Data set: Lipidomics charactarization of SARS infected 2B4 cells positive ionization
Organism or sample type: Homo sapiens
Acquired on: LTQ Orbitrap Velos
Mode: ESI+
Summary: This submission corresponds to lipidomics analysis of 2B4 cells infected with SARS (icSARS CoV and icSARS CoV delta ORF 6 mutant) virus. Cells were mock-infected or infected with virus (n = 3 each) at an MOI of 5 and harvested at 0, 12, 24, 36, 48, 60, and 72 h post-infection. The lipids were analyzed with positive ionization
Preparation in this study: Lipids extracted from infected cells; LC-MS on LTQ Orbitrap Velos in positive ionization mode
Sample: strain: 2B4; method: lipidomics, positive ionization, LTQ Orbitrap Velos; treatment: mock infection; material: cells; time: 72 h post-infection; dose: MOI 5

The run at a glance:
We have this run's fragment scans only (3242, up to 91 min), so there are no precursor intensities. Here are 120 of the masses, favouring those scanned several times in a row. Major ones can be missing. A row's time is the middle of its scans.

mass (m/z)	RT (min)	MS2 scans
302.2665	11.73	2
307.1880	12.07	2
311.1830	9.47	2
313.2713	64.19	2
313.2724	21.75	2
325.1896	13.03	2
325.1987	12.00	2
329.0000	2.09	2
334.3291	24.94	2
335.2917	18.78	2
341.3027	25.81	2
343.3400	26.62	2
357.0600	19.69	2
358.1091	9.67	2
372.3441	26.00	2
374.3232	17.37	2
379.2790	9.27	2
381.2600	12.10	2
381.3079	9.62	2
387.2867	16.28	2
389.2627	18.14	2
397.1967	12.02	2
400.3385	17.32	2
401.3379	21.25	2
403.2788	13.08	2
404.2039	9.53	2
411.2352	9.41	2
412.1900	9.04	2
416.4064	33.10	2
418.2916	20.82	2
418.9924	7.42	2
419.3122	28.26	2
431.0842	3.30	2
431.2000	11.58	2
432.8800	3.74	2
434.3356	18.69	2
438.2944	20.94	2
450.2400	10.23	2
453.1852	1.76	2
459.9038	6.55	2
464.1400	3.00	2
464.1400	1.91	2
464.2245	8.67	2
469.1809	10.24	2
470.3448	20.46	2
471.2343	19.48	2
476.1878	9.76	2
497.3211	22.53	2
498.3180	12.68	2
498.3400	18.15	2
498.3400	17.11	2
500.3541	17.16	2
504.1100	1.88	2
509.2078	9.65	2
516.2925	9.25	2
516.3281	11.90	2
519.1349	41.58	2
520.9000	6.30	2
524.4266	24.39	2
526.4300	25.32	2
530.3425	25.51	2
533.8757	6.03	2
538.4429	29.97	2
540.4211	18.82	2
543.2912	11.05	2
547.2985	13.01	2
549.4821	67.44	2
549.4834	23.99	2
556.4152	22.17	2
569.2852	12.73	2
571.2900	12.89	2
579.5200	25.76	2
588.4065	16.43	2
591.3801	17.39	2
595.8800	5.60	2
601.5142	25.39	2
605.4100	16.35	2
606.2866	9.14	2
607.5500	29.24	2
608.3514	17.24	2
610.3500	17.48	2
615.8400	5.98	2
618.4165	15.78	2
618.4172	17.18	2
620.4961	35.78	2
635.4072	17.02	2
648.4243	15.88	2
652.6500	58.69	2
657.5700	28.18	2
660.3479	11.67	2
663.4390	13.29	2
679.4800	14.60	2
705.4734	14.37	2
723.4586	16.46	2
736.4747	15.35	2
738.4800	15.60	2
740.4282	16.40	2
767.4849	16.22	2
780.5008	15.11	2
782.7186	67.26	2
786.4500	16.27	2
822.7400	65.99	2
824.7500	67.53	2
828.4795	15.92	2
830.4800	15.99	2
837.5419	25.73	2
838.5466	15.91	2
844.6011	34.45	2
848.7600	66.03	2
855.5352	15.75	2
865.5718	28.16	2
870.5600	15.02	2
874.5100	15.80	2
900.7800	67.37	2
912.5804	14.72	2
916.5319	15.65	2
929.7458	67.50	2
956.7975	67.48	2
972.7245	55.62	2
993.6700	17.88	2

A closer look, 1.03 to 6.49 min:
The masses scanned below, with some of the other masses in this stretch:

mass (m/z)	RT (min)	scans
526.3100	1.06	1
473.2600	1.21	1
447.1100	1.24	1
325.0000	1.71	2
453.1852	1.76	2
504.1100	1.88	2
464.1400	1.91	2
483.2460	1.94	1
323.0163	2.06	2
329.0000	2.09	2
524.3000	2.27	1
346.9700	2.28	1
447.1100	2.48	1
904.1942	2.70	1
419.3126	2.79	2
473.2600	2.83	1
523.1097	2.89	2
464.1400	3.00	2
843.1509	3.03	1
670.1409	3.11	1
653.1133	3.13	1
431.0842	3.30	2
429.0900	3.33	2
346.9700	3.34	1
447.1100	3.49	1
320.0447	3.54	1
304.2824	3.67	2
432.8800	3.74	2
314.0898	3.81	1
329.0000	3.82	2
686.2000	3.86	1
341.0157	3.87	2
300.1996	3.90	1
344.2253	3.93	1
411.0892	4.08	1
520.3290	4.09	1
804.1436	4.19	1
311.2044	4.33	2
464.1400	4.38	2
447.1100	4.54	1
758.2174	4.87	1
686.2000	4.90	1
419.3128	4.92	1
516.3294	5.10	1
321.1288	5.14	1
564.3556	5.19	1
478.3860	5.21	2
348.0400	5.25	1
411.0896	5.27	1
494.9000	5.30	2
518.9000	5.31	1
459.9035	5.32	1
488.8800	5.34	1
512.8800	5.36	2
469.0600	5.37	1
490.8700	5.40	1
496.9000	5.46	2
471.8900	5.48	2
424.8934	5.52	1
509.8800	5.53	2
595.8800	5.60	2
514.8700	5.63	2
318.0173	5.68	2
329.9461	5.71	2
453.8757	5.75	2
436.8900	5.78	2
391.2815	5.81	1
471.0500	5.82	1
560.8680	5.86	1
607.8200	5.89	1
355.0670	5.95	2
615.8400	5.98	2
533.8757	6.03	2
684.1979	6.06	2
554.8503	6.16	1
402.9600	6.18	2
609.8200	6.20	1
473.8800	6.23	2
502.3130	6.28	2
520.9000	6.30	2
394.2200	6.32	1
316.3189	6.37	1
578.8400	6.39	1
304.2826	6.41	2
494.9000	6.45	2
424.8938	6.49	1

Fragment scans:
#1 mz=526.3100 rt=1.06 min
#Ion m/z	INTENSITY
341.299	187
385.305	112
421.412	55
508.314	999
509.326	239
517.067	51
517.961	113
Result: Ion formula probably C24H49NO9P+. Some main peaks are unassigned, so the spectrum may be mixed.

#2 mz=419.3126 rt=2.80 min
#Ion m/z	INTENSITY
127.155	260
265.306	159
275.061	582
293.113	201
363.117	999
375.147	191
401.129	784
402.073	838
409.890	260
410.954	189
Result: Ion formula probably C26H43O4+. Some main peaks are unassigned, so the spectrum may be mixed.

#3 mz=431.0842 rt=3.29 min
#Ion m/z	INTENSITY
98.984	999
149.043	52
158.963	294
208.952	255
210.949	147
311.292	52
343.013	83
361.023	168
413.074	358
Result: Neutral losses: H2O to 413.074. Tentative formulas, best first: C15H21N4O7P2+, score 0.10. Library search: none.

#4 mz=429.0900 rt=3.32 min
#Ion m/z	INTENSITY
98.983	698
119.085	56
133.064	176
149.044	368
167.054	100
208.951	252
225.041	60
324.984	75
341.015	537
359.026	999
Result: Likely siloxane background ion. Confidence 0.95.

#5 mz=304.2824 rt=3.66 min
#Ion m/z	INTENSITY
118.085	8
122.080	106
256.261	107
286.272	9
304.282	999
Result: [M+H]+ of C17H37NO3; a weak lead is N,N-bis(2-hydroxyethyl)tridecan-1-amine oxide, CCCCCCCCCCCCC[N+]([O-])(CCO)CCO or something close to it. Confidence 0.52. Likely class: Organonitrogen compounds.
Structure candidates for C17H37NO3 [M+H]+, most likely first: N,N-bis(2-hydroxyethyl)tridecan-1-amine oxide, CCCCCCCCCCCCC[N+]([O-])(CCO)CCO 39%; not listed 61%
Annotated peaks: 304.282: precursor; 286.272: C17H36NO2+ (loss of H2O); 256.261: C16H34NO+ (loss of CH4O2); 122.080: C4H12NO3+; 118.085: C5H12NO2+

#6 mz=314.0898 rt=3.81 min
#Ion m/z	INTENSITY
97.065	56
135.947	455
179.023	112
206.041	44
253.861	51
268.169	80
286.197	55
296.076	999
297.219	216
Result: The ion is C11H16N5O4S+. A better scan would help confirm this.

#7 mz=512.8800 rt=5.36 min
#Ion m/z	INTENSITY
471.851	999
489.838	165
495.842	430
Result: Likely inorganic or metal-containing ion. Confidence 0.65.

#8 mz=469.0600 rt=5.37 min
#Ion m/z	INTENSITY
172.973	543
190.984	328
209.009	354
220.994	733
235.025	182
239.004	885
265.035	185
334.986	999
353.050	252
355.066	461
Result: Likely metal adduct ion. Confidence 0.51.

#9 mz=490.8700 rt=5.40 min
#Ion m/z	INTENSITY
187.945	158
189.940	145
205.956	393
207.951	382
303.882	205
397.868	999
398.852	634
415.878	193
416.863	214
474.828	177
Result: Likely inorganic or metal-containing ion. Confidence 0.80.

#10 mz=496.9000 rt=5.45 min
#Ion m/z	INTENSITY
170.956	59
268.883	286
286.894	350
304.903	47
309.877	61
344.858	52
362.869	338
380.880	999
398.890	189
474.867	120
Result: Likely inorganic or metal-containing ion. Confidence 0.80.

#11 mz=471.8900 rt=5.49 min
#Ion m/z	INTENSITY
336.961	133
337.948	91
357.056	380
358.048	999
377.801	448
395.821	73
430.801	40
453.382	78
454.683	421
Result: Likely inorganic or metal-containing ion. A better scan would help confirm this. Confidence 0.78.

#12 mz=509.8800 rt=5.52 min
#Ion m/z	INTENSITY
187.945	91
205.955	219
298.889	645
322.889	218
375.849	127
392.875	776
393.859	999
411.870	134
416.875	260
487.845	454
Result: Likely inorganic or metal-containing ion. Confidence 0.80.

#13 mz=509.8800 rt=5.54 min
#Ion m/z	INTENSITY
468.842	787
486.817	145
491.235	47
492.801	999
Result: Likely inorganic or metal-containing ion. A better scan would help confirm this. Confidence 0.72.

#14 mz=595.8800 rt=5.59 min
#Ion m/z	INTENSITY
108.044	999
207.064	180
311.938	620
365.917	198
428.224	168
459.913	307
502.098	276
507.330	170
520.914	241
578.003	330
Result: Likely inorganic or metal-containing ion. A better scan would help confirm this. Confidence 0.73.

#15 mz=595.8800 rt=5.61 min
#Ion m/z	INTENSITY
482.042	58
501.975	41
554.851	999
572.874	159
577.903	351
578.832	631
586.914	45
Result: Likely inorganic or metal-containing ion. A better scan would help confirm this. Confidence 0.78.

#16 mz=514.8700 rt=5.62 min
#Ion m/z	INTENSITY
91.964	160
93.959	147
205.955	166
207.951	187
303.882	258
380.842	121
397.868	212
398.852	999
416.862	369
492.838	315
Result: Likely inorganic or metal-containing ion. Confidence 0.80.

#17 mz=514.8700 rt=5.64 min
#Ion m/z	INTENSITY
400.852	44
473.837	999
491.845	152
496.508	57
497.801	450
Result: Likely inorganic or metal-containing ion. Confidence 0.65.

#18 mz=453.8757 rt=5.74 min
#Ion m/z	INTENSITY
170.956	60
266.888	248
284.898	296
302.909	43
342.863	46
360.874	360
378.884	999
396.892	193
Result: Likely inorganic or metal-containing ion. Confidence 0.80.

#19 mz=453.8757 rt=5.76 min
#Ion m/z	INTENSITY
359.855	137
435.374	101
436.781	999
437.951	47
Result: Likely inorganic or metal-containing ion. A better scan would help confirm this. Confidence 0.78.

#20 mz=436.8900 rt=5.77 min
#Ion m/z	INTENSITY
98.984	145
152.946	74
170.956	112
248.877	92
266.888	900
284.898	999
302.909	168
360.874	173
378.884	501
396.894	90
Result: Likely inorganic or metal-containing ion. Confidence 0.80.

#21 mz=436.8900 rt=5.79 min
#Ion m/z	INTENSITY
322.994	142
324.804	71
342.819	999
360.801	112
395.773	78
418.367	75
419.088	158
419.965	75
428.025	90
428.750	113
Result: Likely inorganic or metal-containing ion. A better scan would help confirm this. Confidence 0.74.

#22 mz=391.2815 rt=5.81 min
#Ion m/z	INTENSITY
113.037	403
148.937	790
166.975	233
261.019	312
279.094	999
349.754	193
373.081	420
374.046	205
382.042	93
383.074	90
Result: Ion formula probably C24H39O4+. A better scan would help confirm this. Some main peaks are unassigned, so the spectrum may be mixed.

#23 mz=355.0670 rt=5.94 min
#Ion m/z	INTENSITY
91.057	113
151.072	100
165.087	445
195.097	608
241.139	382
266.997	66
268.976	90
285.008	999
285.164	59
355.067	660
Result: Likely siloxane background ion. Confidence 0.95.

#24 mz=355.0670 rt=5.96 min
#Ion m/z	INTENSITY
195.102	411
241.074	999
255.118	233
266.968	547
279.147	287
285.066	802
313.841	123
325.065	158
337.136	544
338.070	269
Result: Likely siloxane background ion. A better scan would help confirm this. Confidence 0.93.

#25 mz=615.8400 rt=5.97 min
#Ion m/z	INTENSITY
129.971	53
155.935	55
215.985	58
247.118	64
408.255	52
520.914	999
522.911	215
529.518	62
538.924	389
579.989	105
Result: Likely inorganic or metal-containing ion. Confidence 0.80.

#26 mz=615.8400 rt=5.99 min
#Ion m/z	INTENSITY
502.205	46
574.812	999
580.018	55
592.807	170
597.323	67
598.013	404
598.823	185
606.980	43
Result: Likely inorganic or metal-containing ion. A better scan would help confirm this. Confidence 0.78.

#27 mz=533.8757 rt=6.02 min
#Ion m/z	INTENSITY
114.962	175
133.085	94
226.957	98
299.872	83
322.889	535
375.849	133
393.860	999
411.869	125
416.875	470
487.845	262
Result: Likely inorganic or metal-containing ion. Confidence 0.80.

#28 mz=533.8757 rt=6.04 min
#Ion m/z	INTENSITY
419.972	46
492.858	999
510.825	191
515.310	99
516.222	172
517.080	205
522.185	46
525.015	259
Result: Likely inorganic or metal-containing ion. A better scan would help confirm this. Confidence 0.78.

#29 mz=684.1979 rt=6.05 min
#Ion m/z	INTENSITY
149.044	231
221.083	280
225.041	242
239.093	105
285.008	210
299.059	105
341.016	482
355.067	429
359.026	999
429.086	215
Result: Likely siloxane background ion. Confidence 0.95.

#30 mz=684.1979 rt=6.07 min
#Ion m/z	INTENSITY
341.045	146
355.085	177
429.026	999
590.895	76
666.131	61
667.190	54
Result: Likely siloxane background ion. A better scan would help confirm this. Confidence 0.93.

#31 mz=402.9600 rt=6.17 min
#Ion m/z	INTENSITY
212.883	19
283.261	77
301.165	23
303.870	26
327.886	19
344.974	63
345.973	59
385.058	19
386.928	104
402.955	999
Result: Likely inorganic or metal-containing ion. Confidence 0.80.

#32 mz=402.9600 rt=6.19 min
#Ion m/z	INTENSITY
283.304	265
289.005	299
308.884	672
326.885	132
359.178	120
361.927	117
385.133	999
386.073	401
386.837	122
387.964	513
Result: Likely inorganic or metal-containing ion. A better scan would help confirm this. Confidence 0.78.

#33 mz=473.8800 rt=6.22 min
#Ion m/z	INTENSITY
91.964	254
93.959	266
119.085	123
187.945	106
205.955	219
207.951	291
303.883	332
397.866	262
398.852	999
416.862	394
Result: Likely inorganic or metal-containing ion. Confidence 0.80.

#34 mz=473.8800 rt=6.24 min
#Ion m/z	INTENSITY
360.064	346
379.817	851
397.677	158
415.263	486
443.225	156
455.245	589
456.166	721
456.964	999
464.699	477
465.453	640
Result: Likely inorganic or metal-containing ion. A better scan would help confirm this. Confidence 0.78.

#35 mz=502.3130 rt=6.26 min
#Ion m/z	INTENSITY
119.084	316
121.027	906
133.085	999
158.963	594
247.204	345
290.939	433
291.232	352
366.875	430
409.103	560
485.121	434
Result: Ion formula probably C29H44NO6+. Some main peaks are unassigned, so the spectrum may be mixed.

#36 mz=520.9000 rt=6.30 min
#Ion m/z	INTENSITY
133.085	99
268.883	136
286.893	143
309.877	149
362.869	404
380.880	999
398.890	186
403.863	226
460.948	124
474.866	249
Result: Likely inorganic or metal-containing ion. Confidence 0.80.

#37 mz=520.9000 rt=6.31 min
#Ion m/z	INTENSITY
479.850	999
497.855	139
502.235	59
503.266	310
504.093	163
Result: Likely inorganic or metal-containing ion. A better scan would help confirm this. Confidence 0.78.

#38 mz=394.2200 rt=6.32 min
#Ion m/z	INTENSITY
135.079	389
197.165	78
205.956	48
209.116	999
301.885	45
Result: [M+NH4]+ of C21H28O6, probably Bisphenol A bis(2,3-dihydroxypropyl) ether, CC(C)(c1ccc(OCC(O)CO)cc1)c1ccc(OCC(O)CO)cc1. Confidence 0.84. Likely class: Benzene and substituted derivatives. A better scan would help confirm this.
Structure candidates for C21H28O6 [M+NH4]+, most likely first: Bisphenol A bis(2,3-dihydroxypropyl) ether, CC(C)(c1ccc(OCC(O)CO)cc1)c1ccc(OCC(O)CO)cc1 84%; not listed 16%
Annotated peaks: 209.116: C12H17O3+; 135.079: C9H11O+

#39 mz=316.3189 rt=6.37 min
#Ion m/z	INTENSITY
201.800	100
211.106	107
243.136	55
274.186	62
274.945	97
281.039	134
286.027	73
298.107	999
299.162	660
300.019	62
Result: Ion formula probably C19H42NO2+. Some main peaks are unassigned, so the spectrum may be mixed.

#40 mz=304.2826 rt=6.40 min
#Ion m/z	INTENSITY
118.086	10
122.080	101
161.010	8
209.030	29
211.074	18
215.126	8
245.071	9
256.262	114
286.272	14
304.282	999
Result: [M+H]+ of C17H37NO3; a weak lead is N,N-bis(2-hydroxyethyl)tridecan-1-amine oxide, CCCCCCCCCCCCC[N+]([O-])(CCO)CCO or something close to it. Confidence 0.51. Likely class: Organonitrogen compounds.
Structure candidates for C17H37NO3 [M+H]+, most likely first: N,N-bis(2-hydroxyethyl)tridecan-1-amine oxide, CCCCCCCCCCCCC[N+]([O-])(CCO)CCO 38%; not listed 62%
Annotated peaks: 304.282: precursor; 286.272: C17H36NO2+ (loss of H2O); 256.262: C16H34NO+ (loss of CH4O2); 122.080: C4H12NO3+; 118.086: C5H12NO2+

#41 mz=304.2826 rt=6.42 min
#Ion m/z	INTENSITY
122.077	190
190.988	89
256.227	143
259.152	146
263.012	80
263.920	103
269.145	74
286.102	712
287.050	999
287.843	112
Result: The ion is C17H38NO3+. A better scan would help confirm this. Some main peaks are unassigned, so the spectrum may be mixed.

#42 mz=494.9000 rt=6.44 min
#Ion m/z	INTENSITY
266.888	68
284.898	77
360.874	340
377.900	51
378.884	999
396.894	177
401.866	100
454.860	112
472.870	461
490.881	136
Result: Likely inorganic or metal-containing ion. Confidence 0.80.

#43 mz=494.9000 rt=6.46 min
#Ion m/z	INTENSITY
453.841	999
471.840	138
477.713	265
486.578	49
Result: Likely inorganic or metal-containing ion. Confidence 0.80.

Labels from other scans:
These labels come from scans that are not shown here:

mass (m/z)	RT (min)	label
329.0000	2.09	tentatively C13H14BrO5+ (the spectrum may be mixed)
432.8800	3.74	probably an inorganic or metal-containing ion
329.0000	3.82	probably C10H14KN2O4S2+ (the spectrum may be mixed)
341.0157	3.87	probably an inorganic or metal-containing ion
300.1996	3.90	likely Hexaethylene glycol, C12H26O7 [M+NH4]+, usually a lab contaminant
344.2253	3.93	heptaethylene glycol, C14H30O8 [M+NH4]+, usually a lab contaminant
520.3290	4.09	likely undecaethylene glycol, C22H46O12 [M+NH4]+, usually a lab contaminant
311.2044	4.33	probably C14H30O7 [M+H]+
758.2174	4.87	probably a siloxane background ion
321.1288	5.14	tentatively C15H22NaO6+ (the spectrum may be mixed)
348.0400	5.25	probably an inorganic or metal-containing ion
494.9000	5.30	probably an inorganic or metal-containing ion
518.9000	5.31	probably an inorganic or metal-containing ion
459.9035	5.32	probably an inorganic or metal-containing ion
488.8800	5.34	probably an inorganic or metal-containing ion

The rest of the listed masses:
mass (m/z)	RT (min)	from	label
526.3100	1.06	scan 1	tentatively C24H49NO9P+ (the spectrum may be mixed)
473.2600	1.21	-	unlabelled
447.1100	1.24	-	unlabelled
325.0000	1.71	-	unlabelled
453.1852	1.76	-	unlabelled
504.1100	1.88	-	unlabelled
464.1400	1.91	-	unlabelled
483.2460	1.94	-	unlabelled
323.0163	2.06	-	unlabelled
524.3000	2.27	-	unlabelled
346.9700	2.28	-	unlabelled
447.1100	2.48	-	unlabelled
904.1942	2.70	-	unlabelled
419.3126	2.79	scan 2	tentatively C26H43O4+ (the spectrum may be mixed)
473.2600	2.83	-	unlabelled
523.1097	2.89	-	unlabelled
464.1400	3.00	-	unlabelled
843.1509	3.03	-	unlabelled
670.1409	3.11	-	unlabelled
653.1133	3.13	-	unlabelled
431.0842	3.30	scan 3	unlabelled
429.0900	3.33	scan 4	probably a siloxane background ion
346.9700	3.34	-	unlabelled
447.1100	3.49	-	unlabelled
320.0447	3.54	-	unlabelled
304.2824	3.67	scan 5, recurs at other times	tentatively N,N-bis(2-hydroxyethyl)tridecan-1-amine oxide or an isomer, C17H37NO3 [M+H]+, usually a lab contaminant (perhaps background, or a peak's tail)
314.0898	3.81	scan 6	probably C11H16N5O4S+
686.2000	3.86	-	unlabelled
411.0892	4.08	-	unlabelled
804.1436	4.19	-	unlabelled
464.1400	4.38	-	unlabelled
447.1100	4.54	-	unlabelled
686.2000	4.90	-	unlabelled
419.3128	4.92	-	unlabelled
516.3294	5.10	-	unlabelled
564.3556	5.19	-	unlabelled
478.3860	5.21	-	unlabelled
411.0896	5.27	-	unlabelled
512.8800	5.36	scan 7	probably an inorganic or metal-containing ion
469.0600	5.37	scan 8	probably a metal adduct ion
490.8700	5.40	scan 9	probably an inorganic or metal-containing ion
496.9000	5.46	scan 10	probably an inorganic or metal-containing ion
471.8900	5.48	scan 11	probably an inorganic or metal-containing ion
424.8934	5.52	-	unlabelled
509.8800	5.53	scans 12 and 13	probably an inorganic or metal-containing ion
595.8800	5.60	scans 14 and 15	probably an inorganic or metal-containing ion
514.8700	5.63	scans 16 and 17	probably an inorganic or metal-containing ion
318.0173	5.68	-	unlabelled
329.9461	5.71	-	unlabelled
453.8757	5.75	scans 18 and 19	probably an inorganic or metal-containing ion
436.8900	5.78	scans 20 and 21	probably an inorganic or metal-containing ion
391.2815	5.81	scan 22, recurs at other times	tentatively C24H39O4+ (the spectrum may be mixed) (perhaps background, or a peak's tail)
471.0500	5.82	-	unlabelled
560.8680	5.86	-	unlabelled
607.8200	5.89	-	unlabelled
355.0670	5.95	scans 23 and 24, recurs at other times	probably a siloxane background ion (perhaps background, or a peak's tail)
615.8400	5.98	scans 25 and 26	probably an inorganic or metal-containing ion
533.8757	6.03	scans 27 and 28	probably an inorganic or metal-containing ion
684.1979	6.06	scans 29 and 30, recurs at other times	probably a siloxane background ion (perhaps background, or a peak's tail)
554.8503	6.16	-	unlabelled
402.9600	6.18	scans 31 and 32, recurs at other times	probably an inorganic or metal-containing ion (perhaps background, or a peak's tail)
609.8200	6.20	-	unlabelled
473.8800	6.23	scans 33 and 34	probably an inorganic or metal-containing ion
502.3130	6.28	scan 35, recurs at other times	tentatively C29H44NO6+ (the spectrum may be mixed) (perhaps background, or a peak's tail)
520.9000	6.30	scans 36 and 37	probably an inorganic or metal-containing ion
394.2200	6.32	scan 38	likely Bisphenol A bis(2,3-dihydroxypropyl) ether, C21H28O6 [M+NH4]+, usually a lab contaminant
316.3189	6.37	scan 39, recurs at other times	tentatively C19H42NO2+ (the spectrum may be mixed) (perhaps background, or a peak's tail)
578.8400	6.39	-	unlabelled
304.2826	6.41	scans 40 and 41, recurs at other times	tentatively N,N-bis(2-hydroxyethyl)tridecan-1-amine oxide or an isomer, C17H37NO3 [M+H]+, usually a lab contaminant (perhaps background, or a peak's tail)
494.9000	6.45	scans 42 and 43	probably an inorganic or metal-containing ion
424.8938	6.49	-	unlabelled